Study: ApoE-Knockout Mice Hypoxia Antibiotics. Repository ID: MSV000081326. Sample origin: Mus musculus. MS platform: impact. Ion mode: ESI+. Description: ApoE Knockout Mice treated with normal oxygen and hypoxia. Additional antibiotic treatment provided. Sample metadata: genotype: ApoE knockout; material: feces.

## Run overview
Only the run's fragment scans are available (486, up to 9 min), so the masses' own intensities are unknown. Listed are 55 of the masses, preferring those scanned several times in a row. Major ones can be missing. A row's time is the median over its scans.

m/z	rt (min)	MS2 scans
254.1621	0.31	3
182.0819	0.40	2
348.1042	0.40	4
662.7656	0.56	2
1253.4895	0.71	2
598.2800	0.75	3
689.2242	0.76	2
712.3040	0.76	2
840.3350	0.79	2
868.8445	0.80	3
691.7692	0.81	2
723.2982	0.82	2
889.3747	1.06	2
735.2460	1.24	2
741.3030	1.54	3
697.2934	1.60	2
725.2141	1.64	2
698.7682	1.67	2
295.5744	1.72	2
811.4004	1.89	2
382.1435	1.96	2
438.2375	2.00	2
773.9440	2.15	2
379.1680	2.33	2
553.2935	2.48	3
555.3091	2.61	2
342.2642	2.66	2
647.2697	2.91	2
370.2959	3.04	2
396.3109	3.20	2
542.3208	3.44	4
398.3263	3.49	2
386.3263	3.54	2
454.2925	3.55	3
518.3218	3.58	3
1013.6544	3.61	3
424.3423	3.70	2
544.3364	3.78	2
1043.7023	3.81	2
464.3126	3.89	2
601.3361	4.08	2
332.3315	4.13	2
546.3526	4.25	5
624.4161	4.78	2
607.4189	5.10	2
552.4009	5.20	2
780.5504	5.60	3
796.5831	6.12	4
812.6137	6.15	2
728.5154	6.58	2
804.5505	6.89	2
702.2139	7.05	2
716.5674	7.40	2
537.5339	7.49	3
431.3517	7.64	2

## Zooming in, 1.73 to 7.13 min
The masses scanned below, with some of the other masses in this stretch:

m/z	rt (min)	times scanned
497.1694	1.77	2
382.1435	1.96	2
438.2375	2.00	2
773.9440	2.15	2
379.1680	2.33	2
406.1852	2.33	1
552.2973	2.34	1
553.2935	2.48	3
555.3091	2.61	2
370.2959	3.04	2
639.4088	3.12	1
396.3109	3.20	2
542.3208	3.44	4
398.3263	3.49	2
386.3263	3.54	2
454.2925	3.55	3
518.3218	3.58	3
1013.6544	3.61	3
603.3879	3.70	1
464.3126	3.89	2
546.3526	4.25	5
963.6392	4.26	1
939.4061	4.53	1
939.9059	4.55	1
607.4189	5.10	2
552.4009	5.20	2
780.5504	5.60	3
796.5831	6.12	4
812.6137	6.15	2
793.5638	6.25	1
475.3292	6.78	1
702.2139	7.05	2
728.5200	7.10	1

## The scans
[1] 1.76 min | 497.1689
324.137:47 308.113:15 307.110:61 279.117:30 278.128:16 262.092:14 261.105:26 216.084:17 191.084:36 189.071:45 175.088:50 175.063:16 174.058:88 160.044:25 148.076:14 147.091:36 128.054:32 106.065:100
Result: Probably not a sample metabolite as such: calcium adduct ion, CaC17H35N3O9S+. Confidence 0.57.

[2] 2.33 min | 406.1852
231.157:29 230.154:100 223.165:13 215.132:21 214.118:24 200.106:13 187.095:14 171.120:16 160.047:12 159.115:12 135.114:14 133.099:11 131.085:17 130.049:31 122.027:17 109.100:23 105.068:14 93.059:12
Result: Ion formula probably C21H28NO7+. Confidence 0.78.
Peak formulas, by exact mass:
- m/z 109.100 C8H13+
- m/z 130.049 C5H8NO3+
- m/z 131.085 C10H11+
- m/z 187.095 C9H15O4+
- m/z 200.106 C13H14NO+
- m/z 230.154 C15H20NO+

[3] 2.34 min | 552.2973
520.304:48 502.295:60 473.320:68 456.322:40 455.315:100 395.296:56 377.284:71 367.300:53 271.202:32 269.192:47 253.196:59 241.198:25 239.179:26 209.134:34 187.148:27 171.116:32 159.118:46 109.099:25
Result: Candidate ion formulas, none certain: C27H47NNaO7S+, score 0.15.

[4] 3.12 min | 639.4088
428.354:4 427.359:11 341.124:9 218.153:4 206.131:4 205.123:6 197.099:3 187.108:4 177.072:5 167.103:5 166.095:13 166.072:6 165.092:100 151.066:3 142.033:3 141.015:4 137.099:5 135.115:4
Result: Likely formula C35H58O10 ([M+H]+, ion C35H59O10+). This scan alone may not settle the call. Confidence 0.71.
Peak formulas, by exact mass:
- m/z 165.092 C10H13O2+
- m/z 205.123 C13H17O2+
- m/z 341.124 C16H21O8+
- m/z 427.359 C29H47O2+

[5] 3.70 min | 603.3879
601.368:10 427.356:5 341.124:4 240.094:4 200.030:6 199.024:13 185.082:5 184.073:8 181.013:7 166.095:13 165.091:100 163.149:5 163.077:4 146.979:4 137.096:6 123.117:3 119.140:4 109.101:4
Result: Ion formula probably C35H55O8+. This scan alone may not settle the call. Confidence 0.77.
Peak formulas, by exact mass:
- m/z 109.101 C8H13+
- m/z 137.096 C9H13O+
- m/z 163.149 C12H19+
- m/z 165.091 C10H13O2+
- m/z 181.013 C8H5O5+
- m/z 185.082 C9H13O4+
- m/z 199.024 C8H7O6+
- m/z 341.124 C16H21O8+
- m/z 427.356 C29H47O2+

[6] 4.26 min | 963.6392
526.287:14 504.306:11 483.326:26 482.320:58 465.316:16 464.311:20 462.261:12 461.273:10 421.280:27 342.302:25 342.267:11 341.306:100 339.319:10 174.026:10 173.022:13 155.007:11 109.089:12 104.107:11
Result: Ion formula probably C46H97N2O14P2+. This scan alone may not settle the call. Confidence 0.76.
Peak formulas, by exact mass:
- m/z 104.107 C5H14NO+
- m/z 174.026 C2H8NO8+
- m/z 342.302 C20H40NO3+

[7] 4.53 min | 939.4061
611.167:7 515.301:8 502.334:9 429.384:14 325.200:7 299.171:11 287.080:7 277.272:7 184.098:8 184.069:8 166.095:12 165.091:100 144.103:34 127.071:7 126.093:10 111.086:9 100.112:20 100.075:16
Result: By mass alone: 144.103 C7H14NO2+, 100.112 C6H14N+.

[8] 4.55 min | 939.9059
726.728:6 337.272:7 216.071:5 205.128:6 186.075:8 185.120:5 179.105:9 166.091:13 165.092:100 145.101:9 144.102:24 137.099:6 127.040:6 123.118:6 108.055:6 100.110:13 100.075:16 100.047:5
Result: By mass alone: 145.101 C11H13+, 123.118 C9H15+.

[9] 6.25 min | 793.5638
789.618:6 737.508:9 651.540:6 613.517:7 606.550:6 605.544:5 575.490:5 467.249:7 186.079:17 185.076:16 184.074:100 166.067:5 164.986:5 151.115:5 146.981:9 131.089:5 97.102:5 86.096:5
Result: By mass alone: 97.102 C7H13+, 86.096 C5H12N+.

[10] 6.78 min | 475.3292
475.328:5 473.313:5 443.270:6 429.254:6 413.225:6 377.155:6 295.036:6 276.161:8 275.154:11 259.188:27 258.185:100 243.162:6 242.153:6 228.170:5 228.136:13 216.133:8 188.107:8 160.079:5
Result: Ion formula probably C31H43N2O2+. This scan alone may not settle the call. Confidence 0.52.
Peak formulas, by exact mass:
- m/z 188.107 C12H14NO+
- m/z 228.136 C15H18NO+
- m/z 242.153 C16H20NO+
- m/z 258.185 C17H24NO+
- m/z 275.154 C19H19N2+
- m/z 475.328 C31H43N2O2+ precursor

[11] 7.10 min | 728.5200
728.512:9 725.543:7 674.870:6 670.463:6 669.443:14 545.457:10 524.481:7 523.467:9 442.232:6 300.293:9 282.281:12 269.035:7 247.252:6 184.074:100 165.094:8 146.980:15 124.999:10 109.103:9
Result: Likely formula C40H74NO8P ([M+H]+, ion C40H75NO8P+). Confidence 0.78. Likely class: Glycerophospholipids.
Peak formulas, by exact mass:
- m/z 124.999 C2H6O4P+
- m/z 269.035 C15H10O3P+
- m/z 282.281 C18H36NO+
- m/z 442.232 C22H37NO6P+
- m/z 524.481 C36H62NO+
- m/z 545.457 C35H61O4+
- m/z 669.443 C37H66O8P+ loss of C3H9N

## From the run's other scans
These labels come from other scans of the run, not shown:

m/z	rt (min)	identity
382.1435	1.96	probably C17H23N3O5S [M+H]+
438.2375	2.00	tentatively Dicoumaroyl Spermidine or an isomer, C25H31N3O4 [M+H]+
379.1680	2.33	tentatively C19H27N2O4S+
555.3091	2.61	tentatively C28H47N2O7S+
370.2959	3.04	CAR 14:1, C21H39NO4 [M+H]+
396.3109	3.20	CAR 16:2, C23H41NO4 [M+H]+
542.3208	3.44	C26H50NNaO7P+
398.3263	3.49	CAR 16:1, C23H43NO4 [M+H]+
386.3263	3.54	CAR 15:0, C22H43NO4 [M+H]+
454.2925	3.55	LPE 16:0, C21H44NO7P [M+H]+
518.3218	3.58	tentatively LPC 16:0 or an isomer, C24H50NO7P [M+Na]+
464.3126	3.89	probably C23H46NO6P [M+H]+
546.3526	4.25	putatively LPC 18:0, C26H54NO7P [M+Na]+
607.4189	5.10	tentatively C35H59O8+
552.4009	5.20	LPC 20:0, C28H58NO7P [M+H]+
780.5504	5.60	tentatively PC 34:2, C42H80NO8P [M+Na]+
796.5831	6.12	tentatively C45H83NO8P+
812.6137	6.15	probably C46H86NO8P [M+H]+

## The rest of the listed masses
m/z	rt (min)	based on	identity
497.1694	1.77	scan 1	probably a calcium adduct ion
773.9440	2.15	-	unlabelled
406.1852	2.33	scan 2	tentatively C21H28NO7+
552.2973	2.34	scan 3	unlabelled
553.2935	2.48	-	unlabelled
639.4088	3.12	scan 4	probably C35H58O10 [M+H]+
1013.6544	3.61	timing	probably [2M+Na]+ of the molecule that gives 518.3218 (tentatively LPC 16:0 or an isomer)
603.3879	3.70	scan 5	tentatively C35H55O8+
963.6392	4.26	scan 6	tentatively C46H97N2O14P2+
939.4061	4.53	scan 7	unlabelled
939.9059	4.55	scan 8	unlabelled
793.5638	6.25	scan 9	unlabelled
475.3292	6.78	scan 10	tentatively C31H43N2O2+
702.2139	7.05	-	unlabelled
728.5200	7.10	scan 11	probably C40H74NO8P [M+H]+

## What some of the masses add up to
- At 3.58 min, 2 masses probably come from one molecule, tentatively LPC 16:0 or an isomer (C24H50NO7P): 518.3218 [M+Na]+ and 1013.6544 [2M+Na]+.